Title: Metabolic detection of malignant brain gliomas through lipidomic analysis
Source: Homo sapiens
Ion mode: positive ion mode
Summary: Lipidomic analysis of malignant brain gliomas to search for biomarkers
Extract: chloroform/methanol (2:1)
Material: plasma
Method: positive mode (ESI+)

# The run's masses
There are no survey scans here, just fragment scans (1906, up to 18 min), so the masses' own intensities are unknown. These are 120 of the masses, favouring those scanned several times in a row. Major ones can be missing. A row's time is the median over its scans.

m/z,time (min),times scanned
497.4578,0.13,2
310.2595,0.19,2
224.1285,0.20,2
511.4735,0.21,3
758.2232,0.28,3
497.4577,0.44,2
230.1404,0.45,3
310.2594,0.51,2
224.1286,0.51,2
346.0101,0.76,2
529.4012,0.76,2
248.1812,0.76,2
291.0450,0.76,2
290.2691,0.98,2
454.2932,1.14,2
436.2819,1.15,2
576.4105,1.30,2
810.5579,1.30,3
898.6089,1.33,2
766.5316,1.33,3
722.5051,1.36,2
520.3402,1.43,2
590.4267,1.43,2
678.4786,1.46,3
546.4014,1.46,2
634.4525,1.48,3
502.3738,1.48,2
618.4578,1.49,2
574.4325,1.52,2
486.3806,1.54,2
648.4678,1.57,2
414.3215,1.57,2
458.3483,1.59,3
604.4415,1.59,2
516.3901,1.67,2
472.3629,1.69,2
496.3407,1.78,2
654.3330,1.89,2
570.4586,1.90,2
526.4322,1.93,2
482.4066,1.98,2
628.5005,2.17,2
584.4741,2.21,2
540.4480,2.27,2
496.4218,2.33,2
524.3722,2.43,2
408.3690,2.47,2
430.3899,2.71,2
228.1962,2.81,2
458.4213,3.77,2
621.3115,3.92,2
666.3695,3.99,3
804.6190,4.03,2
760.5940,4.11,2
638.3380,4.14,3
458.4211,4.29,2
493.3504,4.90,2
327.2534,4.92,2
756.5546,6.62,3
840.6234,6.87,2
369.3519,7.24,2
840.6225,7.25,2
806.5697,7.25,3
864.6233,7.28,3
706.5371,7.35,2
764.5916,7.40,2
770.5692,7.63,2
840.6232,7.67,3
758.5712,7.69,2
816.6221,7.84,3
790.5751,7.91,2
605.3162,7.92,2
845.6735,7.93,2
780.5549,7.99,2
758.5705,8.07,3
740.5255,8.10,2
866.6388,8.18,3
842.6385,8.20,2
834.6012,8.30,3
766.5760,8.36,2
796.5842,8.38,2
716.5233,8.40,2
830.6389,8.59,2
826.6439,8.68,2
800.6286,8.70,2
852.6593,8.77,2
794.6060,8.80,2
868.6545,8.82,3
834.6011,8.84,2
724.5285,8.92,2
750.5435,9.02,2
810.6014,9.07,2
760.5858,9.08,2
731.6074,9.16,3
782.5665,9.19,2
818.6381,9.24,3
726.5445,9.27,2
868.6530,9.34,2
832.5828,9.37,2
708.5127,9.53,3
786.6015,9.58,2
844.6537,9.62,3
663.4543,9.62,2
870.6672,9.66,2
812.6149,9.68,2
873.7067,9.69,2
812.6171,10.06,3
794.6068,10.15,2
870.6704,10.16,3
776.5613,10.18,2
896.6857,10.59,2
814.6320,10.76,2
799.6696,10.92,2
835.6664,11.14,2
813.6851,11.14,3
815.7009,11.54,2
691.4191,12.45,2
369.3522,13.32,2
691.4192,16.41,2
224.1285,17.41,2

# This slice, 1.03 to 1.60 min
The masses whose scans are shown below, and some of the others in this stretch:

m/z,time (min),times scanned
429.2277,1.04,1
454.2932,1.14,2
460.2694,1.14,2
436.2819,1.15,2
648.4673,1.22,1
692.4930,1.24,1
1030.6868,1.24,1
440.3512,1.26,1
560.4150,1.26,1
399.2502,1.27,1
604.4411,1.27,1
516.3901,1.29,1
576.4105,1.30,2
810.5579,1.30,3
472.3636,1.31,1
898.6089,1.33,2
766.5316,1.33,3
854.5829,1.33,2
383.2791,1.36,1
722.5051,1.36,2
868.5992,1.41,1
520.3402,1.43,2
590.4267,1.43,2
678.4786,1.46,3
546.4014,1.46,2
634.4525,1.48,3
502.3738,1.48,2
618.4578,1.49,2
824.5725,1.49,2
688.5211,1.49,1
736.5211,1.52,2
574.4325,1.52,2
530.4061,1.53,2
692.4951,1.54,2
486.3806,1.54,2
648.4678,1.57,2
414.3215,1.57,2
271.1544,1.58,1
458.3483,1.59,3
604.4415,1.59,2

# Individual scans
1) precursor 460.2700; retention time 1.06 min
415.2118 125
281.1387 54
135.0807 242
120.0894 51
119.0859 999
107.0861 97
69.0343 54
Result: Low-mass fragments fit 135.0807 C9H11O+, 119.0859 C9H11+, 107.0861 C8H11+, 69.0343 C4H5O+.

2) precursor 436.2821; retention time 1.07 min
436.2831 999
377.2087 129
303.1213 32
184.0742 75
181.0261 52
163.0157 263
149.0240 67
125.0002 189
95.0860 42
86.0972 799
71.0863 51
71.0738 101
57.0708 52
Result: Low-mass fragments fit 95.0860 C7H11+, 86.0972 C5H12N+, 71.0863 C5H11+.

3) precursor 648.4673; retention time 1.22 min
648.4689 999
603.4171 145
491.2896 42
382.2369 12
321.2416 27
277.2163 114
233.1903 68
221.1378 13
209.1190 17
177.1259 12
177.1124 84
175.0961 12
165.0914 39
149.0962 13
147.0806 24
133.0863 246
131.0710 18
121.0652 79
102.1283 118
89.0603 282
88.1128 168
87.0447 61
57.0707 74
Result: Ion formula C34H66NO10+; adduct and structure open. This scan alone may not settle the call. Estimated probability 0.92.
Peaks:
  57.0707: C4H9+
  87.0447: C4H7O2+
  121.0652: C8H9O+
  131.0710: C6H11O3+
  147.0806: C10H11O+
  149.0962: C10H13O+
  165.0914: C10H13O2+
  209.1190: C12H17O3+
  233.1903: C16H25O+
  648.4689: C34H66NO10+ (precursor)

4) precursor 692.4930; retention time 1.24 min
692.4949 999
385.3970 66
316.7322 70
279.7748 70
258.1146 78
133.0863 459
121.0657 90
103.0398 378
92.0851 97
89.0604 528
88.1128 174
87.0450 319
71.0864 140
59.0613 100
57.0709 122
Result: Low-mass fragments fit 133.0863 C6H13O3+, 121.0657 C8H9O+, 103.0398 C4H7O3+, 89.0604 C4H9O2+, 88.1128 C5H14N+, 87.0450 C4H7O2+. Possible markers: 133.0863 (polyethylene glycol unit), 89.0604 (polyethylene glycol unit).

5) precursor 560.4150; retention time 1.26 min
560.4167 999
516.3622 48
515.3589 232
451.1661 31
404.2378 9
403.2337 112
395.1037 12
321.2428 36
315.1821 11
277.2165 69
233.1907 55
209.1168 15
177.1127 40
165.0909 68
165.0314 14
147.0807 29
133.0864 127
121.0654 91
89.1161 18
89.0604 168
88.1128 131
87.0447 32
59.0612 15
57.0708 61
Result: Best ion formula, uncertain: C30H58NO8+. Estimated probability 0.74.
Peaks:
  57.0708: C4H9+
  87.0447: C4H7O2+
  121.0654: C8H9O+
  147.0807: C10H11O+
  165.0909: C10H13O2+
  233.1907: C16H25O+
  315.1821: C16H27O6+
  403.2337: C20H35O8+ loss of C10H23N
  515.3589: C28H51O8+ loss of C2H7N
  560.4167: C30H58NO8+ (precursor)

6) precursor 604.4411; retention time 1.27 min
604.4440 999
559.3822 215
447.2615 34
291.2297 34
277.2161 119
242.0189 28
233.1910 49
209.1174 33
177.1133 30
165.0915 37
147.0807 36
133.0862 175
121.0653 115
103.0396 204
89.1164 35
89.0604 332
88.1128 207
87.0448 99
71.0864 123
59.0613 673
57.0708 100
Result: Best ion formula, uncertain: C32H62NO9+. This scan alone may not settle the call. Estimated probability 0.86.
Peaks:
  57.0708: C4H9+
  71.0864: C5H11+
  87.0448: C4H7O2+
  103.0396: C4H7O3+
  121.0653: C8H9O+
  147.0807: C10H11O+
  165.0915: C10H13O2+
  209.1174: C12H17O3+
  233.1910: C16H25O+
  447.2615: C22H39O9+ loss of C10H23N
  604.4440: C32H62NO9+ (precursor)

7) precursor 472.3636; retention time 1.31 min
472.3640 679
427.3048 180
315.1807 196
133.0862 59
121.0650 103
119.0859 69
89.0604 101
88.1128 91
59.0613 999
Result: Best ion formula, uncertain: C26H50NO6+.

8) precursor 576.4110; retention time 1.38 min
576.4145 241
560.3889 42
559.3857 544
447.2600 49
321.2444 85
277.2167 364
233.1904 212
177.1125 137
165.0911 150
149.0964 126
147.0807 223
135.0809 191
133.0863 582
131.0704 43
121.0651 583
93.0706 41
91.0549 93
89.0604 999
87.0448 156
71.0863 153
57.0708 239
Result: [M+NH4]+ of C30H54O9; best candidate, uncertain: Anapoe-X-114, CC(C)(C)CC(C)(C)c1ccc(OCCOCCOCCOCCOCCOCCOCCOCCO)cc1. Estimated probability 0.52.
Peaks:
  57.0708: C4H9+
  71.0863: C5H11+
  87.0448: C4H7O2+
  89.0604: C4H9O2+
  91.0549: C7H7+
  93.0706: C7H9+
  121.0651: C8H9O+
  131.0704: C6H11O3+
  133.0863: C6H13O3+
  135.0809: C9H11O+
  147.0807: C10H11O+
  149.0964: C10H13O+
  165.0911: C10H13O2+
  177.1125: C8H17O4+
  233.1904: C16H25O+
  277.2167: C18H29O2+
  447.2600: C22H39O9+ loss of C8H19N
  559.3857: C30H55O9+ loss of NH3
  576.4145: C30H58NO9+ (precursor)
Ranked candidates for C30H54O9 [M+NH4]+:
  Anapoe-X-114, CC(C)(C)CC(C)(C)c1ccc(OCCOCCOCCOCCOCCOCCOCCOCCO)cc1: 0.52
  CCCCCCCCc1ccc(OCCOCCOCCOCCOCCOCCOCCOCCO)cc1: 0.11
  other: 0.37

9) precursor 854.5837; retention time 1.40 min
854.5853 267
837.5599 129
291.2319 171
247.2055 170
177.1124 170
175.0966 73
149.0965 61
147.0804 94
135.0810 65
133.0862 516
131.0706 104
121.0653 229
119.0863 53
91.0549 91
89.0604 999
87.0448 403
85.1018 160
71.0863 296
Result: [M+NH4]+ of C43H80O15; a weak lead is CCCCCCCCCc1ccc(OCCOCCOCCOCCOCCOCCOCCOCCOCCOCCOCCOCCOCCOCCO)cc1 or something close to it. Estimated probability 0.52.
Peaks:
  71.0863: C5H11+
  85.1018: C6H13+
  87.0448: C4H7O2+
  89.0604: C4H9O2+
  91.0549: C7H7+
  119.0863: C9H11+
  121.0653: C8H9O+
  131.0706: C6H11O3+
  133.0862: C6H13O3+
  135.0810: C9H11O+
  147.0804: C10H11O+
  149.0965: C10H13O+
  175.0966: C8H15O4+
  177.1124: C8H17O4+
  837.5599: C43H81O15+ loss of NH3
  854.5853: C43H84NO15+ (precursor)
Ranked candidates for C43H80O15 [M+NH4]+:
  CCCCCCCCCc1ccc(OCCOCCOCCOCCOCCOCCOCCOCCOCCOCCOCCOCCOCCOCCO)cc1: 0.33
  CCC(C)CCC(CC)c1ccc(OCCOCCOCCOCCOCCOCCOCCOCCOCCOCCOCCOCCOCCOCCO)cc1: 0.06
  CCCCCCC(C)(C)c1ccc(OCCOCCOCCOCCOCCOCCOCCOCCOCCOCCOCCOCCOCCOCCO)cc1: 0.04
  other: 0.57

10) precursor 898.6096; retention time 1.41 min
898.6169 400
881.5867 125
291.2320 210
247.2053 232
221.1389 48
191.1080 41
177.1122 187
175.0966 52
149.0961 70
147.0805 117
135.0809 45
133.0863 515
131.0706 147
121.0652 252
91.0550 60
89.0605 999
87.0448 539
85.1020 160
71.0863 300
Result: [M+NH4]+ of C45H84O16; a weak lead is CCCCCCCCCc1ccc(OCCOCCOCCOCCOCCOCCOCCOCCOCCOCCOCCOCCOCCOCCOCCO)cc1 or something close to it. Estimated probability 0.52.
Peaks:
  71.0863: C5H11+
  85.1020: C6H13+
  87.0448: C4H7O2+
  89.0605: C4H9O2+
  91.0550: C7H7+
  121.0652: C8H9O+
  131.0706: C6H11O3+
  133.0863: C6H13O3+
  135.0809: C9H11O+
  147.0805: C10H11O+
  149.0961: C10H13O+
  175.0966: C8H15O4+
  177.1122: C8H17O4+
  191.1080: C12H15O2+
  221.1389: C10H21O5+
  881.5867: C45H85O16+ loss of NH3
  898.6169: C45H88NO16+ (precursor)
Ranked candidates for C45H84O16 [M+NH4]+:
  CCCCCCCCCc1ccc(OCCOCCOCCOCCOCCOCCOCCOCCOCCOCCOCCOCCOCCOCCOCCO)cc1: 0.39
  CCC(C)CCC(CC)c1ccc(OCCOCCOCCOCCOCCOCCOCCOCCOCCOCCOCCOCCOCCOCCOCCO)cc1: 0.04
  other: 0.57

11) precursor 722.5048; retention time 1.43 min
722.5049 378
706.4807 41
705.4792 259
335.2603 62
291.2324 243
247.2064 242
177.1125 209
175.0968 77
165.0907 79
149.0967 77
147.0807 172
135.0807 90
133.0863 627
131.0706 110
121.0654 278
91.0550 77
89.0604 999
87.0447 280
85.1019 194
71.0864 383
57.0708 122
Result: [M+NH4]+ of C37H68O12; a weak lead is CCCCCCCCCc1ccc(OCCOCCOCCOCCOCCOCCOCCOCCOCCOCCOCCO)cc1 or something close to it. Estimated probability 0.52.
Peaks:
  57.0708: C4H9+
  71.0864: C5H11+
  85.1019: C6H13+
  87.0447: C4H7O2+
  89.0604: C4H9O2+
  91.0550: C7H7+
  121.0654: C8H9O+
  131.0706: C6H11O3+
  133.0863: C6H13O3+
  135.0807: C9H11O+
  147.0807: C10H11O+
  149.0967: C10H13O+
  175.0968: C8H15O4+
  177.1125: C8H17O4+
  247.2064: C17H27O+
  291.2324: C19H31O2+
  335.2603: C21H35O3+
  722.5049: C37H72NO12+ (precursor)
Ranked candidates for C37H68O12 [M+NH4]+:
  CCCCCCCCCc1ccc(OCCOCCOCCOCCOCCOCCOCCOCCOCCOCCOCCO)cc1: 0.37
  CCCCCCC(C)(C)c1ccc(OCCOCCOCCOCCOCCOCCOCCOCCOCCOCCOCCO)cc1: 0.11
  CCC(C)CCC(CC)c1ccc(OCCOCCOCCOCCOCCOCCOCCOCCOCCOCCOCCO)cc1: 0.06
  other: 0.46

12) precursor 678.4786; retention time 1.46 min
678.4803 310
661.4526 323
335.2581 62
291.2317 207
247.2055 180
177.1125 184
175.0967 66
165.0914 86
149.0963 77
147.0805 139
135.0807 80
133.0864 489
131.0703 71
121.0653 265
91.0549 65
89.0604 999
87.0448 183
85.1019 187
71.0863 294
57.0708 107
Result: Likely formula C35H64O11 ([M+NH4]+, ion C35H68NO11+). Estimated probability 0.96.
Peaks:
  57.0708: C4H9+
  71.0863: C5H11+
  85.1019: C6H13+
  87.0448: C4H7O2+
  89.0604: C4H9O2+
  91.0549: C7H7+
  121.0653: C8H9O+
  131.0703: C6H11O3+
  133.0864: C6H13O3+
  135.0807: C9H11O+
  147.0805: C10H11O+
  149.0963: C10H13O+
  165.0914: C10H13O2+
  175.0967: C8H15O4+
  177.1125: C8H17O4+
  678.4803: C35H68NO11+ (precursor)
Ranked candidates for C35H64O11 [M+NH4]+:
  CCCCCCCCCc1ccc(OCCOCCOCCOCCOCCOCCOCCOCCOCCOCCO)cc1: 0.29
  CCCCCCC(C)(C)c1ccc(OCCOCCOCCOCCOCCOCCOCCOCCOCCOCCO)cc1: 0.14
  CC(C)C(C)CC(C)(C)c1ccc(OCCOCCOCCOCCOCCOCCOCCOCCOCCOCCO)cc1: 0.06
  CC(C)CCCCCCc1ccc(OCCOCCOCCOCCOCCOCCOCCOCCOCCOCCO)cc1: 0.03
  other: 0.48

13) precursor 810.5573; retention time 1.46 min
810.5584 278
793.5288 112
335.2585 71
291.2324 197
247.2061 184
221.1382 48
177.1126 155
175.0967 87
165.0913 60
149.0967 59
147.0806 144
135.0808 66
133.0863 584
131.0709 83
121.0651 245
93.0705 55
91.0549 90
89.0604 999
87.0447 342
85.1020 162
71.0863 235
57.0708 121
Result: [M+NH4]+ of C41H76O14; a weak lead is CCCCCCCCCc1ccc(OCCOCCOCCOCCOCCOCCOCCOCCOCCOCCOCCOCCOCCO)cc1 or something close to it. Estimated probability 0.52.
Peaks:
  57.0708: C4H9+
  71.0863: C5H11+
  85.1020: C6H13+
  87.0447: C4H7O2+
  89.0604: C4H9O2+
  91.0549: C7H7+
  93.0705: C7H9+
  121.0651: C8H9O+
  131.0709: C6H11O3+
  133.0863: C6H13O3+
  135.0808: C9H11O+
  147.0806: C10H11O+
  149.0967: C10H13O+
  165.0913: C10H13O2+
  175.0967: C8H15O4+
  177.1126: C8H17O4+
  247.2061: C17H27O+
  291.2324: C19H31O2+
  810.5584: C41H80NO14+ (precursor)
Ranked candidates for C41H76O14 [M+NH4]+:
  CCCCCCCCCc1ccc(OCCOCCOCCOCCOCCOCCOCCOCCOCCOCCOCCOCCOCCO)cc1: 0.23
  CCCCCCC(C)(C)c1ccc(OCCOCCOCCOCCOCCOCCOCCOCCOCCOCCOCCOCCOCCO)cc1: 0.05
  CCC(C)CCC(CC)c1ccc(OCCOCCOCCOCCOCCOCCOCCOCCOCCOCCOCCOCCOCCO)cc1: 0.05
  CCCCCC(C)(CC)c1ccc(OCCOCCOCCOCCOCCOCCOCCOCCOCCOCCOCCOCCOCCO)cc1: 0.03
  other: 0.64

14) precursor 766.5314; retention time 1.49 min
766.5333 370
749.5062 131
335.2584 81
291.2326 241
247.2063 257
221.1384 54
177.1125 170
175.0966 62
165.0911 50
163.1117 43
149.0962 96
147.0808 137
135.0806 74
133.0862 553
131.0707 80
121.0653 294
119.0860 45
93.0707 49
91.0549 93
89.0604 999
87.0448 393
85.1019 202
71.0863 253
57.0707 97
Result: [M+NH4]+ of C39H72O13; a weak lead is CCCCCCCCCc1ccc(OCCOCCOCCOCCOCCOCCOCCOCCOCCOCCOCCOCCO)cc1 or something close to it. Estimated probability 0.52.
Peaks:
  57.0707: C4H9+
  71.0863: C5H11+
  85.1019: C6H13+
  87.0448: C4H7O2+
  89.0604: C4H9O2+
  91.0549: C7H7+
  93.0707: C7H9+
  119.0860: C9H11+
  121.0653: C8H9O+
  131.0707: C6H11O3+
  133.0862: C6H13O3+
  135.0806: C9H11O+
  147.0808: C10H11O+
  149.0962: C10H13O+
  163.1117: C11H15O+
  165.0911: C10H13O2+
  175.0966: C8H15O4+
  177.1125: C8H17O4+
  247.2063: C17H27O+
  291.2326: C19H31O2+
  749.5062: C39H73O13+ loss of NH3
  766.5333: C39H76NO13+ (precursor)
Ranked candidates for C39H72O13 [M+NH4]+:
  CCCCCCCCCc1ccc(OCCOCCOCCOCCOCCOCCOCCOCCOCCOCCOCCOCCO)cc1: 0.33
  CCCCCCC(C)(C)c1ccc(OCCOCCOCCOCCOCCOCCOCCOCCOCCOCCOCCOCCO)cc1: 0.04
  other: 0.63

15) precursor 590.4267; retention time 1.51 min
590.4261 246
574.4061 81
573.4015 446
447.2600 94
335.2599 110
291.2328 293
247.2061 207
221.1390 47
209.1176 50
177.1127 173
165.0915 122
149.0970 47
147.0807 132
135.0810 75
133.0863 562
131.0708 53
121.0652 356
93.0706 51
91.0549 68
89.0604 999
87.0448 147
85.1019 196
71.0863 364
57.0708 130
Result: [M+NH4]+ of C31H56O9; a weak lead is CCCCCCCCCc1ccc(OCCOCCOCCOCCOCCOCCOCCOCCO)cc1 or something close to it. Estimated probability 0.53.
Peaks:
  57.0708: C4H9+
  71.0863: C5H11+
  85.1019: C6H13+
  87.0448: C4H7O2+
  91.0549: C7H7+
  93.0706: C7H9+
  121.0652: C8H9O+
  131.0708: C6H11O3+
  135.0810: C9H11O+
  147.0807: C10H11O+
  149.0970: C10H13O+
  165.0915: C10H13O2+
  209.1176: C12H17O3+
  247.2061: C17H27O+
  291.2328: C19H31O2+
  447.2600: C22H39O9+ loss of C9H21N
  573.4015: C31H57O9+ loss of NH3
  590.4261: C31H60NO9+ (precursor)
Ranked candidates for C31H56O9 [M+NH4]+:
  CCCCCCCCCc1ccc(OCCOCCOCCOCCOCCOCCOCCOCCO)cc1: 0.42
  CCCCCCC(C)(C)c1ccc(OCCOCCOCCOCCOCCOCCOCCOCCO)cc1: 0.07
  CCC(C)CCC(CC)c1ccc(OCCOCCOCCOCCOCCOCCOCCOCCO)cc1: 0.03
  other: 0.48

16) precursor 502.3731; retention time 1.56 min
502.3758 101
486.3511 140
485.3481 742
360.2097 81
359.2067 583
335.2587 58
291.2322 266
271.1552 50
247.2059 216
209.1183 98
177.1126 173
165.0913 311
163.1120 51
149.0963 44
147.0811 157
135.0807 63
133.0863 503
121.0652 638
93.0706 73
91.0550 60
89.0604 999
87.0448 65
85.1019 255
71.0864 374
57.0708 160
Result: Likely formula C27H48O7 ([M+NH4]+, ion C27H52NO7+). Estimated probability 0.98. Class: Benzene and substituted derivatives.
Peaks:
  57.0708: C4H9+
  71.0864: C5H11+
  85.1019: C6H13+
  87.0448: C4H7O2+
  91.0550: C7H7+
  93.0706: C7H9+
  121.0652: C8H9O+
  135.0807: C9H11O+
  147.0811: C10H11O+
  149.0963: C10H13O+
  163.1120: C11H15O+
  165.0913: C10H13O2+
  209.1183: C12H17O3+
  271.1552: C14H23O5+
  502.3758: C27H52NO7+ (precursor)
Ranked candidates for C27H48O7 [M+NH4]+:
  CCCCCCC(C)(C)c1ccc(OCCOCCOCCOCCOCCOCCO)cc1: 0.21
  CCCCCCCCCc1ccc(OCCOCCOCCOCCOCCOCCO)cc1: 0.14
  other: 0.65

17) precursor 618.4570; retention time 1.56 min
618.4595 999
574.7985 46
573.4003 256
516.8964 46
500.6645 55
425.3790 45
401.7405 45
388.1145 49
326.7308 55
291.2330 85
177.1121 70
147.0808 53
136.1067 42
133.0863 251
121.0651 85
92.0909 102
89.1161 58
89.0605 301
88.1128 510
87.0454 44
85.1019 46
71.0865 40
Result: Best ion formula, uncertain: C33H64NO9+. This scan alone may not settle the call. Estimated probability 0.51.
Peaks:
  71.0865: C5H11+
  85.1019: C6H13+
  87.0454: C4H7O2+
  121.0651: C8H9O+
  147.0808: C10H11O+
  291.2330: C19H31O2+
  425.3790: C30H49O+
  618.4595: C33H64NO9+ (precursor)

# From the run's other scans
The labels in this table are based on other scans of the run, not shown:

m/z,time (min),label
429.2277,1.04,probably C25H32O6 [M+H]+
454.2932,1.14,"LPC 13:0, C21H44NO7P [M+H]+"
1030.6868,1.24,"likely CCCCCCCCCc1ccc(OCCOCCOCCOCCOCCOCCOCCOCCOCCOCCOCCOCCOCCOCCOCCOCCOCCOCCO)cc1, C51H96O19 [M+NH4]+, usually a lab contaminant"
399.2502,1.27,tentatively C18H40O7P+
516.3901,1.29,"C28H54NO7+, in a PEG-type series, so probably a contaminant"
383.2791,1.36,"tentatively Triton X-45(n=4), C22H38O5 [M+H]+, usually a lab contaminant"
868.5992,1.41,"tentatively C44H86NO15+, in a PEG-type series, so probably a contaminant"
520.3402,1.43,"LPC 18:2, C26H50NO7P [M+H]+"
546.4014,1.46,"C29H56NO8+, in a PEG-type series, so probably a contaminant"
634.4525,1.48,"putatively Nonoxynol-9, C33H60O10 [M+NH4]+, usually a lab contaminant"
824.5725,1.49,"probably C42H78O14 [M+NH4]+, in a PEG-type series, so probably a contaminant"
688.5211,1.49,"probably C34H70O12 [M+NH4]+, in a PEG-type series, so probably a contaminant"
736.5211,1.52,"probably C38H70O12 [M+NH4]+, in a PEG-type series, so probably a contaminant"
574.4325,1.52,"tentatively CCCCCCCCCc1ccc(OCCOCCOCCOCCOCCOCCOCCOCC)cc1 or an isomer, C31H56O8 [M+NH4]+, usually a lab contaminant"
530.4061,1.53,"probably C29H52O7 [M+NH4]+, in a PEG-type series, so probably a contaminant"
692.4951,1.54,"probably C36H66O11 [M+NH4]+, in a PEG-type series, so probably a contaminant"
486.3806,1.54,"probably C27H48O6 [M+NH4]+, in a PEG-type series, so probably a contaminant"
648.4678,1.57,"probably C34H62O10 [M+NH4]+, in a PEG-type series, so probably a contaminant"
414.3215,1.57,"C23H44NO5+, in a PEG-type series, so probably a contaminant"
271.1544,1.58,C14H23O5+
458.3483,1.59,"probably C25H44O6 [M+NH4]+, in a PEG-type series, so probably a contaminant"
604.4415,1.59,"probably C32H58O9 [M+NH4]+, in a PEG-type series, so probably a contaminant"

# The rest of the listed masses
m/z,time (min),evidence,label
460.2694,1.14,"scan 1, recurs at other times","no label (perhaps background, or a peak's tail)"
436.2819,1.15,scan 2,no label
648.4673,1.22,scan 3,"probably C34H66NO10+, in a PEG-type series, so probably a contaminant"
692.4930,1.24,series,"probably a PEG-type polymer or detergent, in a series 44.026 Da apart in neutral mass"
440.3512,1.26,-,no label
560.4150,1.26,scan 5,"tentatively C30H58NO8+, in a PEG-type series, so probably a contaminant"
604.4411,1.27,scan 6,"tentatively C32H62NO9+, in a PEG-type series, so probably a contaminant"
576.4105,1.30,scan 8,"tentatively Anapoe-X-114, C30H54O9 [M+NH4]+, usually a lab contaminant"
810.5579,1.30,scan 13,"tentatively CCCCCCCCCc1ccc(OCCOCCOCCOCCOCCOCCOCCOCCOCCOCCOCCOCCOCCO)cc1 or an isomer, C41H76O14 [M+NH4]+, usually a lab contaminant"
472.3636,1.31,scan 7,"tentatively C26H50NO6+, in a PEG-type series, so probably a contaminant"
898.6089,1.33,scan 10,"tentatively CCCCCCCCCc1ccc(OCCOCCOCCOCCOCCOCCOCCOCCOCCOCCOCCOCCOCCOCCOCCO)cc1 or an isomer, C45H84O16 [M+NH4]+, usually a lab contaminant"
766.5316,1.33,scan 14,"tentatively CCCCCCCCCc1ccc(OCCOCCOCCOCCOCCOCCOCCOCCOCCOCCOCCOCCO)cc1 or an isomer, C39H72O13 [M+NH4]+, usually a lab contaminant"
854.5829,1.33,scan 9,"tentatively CCCCCCCCCc1ccc(OCCOCCOCCOCCOCCOCCOCCOCCOCCOCCOCCOCCOCCOCCO)cc1 or an isomer, C43H80O15 [M+NH4]+, usually a lab contaminant"
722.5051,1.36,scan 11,"tentatively CCCCCCCCCc1ccc(OCCOCCOCCOCCOCCOCCOCCOCCOCCOCCOCCO)cc1 or an isomer, C37H68O12 [M+NH4]+, usually a lab contaminant"
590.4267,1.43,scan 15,"tentatively CCCCCCCCCc1ccc(OCCOCCOCCOCCOCCOCCOCCOCCO)cc1 or an isomer, C31H56O9 [M+NH4]+, usually a lab contaminant"
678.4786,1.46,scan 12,"probably C35H64O11 [M+NH4]+, in a PEG-type series, so probably a contaminant"
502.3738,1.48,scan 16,"probably C27H48O7 [M+NH4]+, in a PEG-type series, so probably a contaminant"
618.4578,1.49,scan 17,"tentatively C33H64NO9+, in a PEG-type series, so probably a contaminant"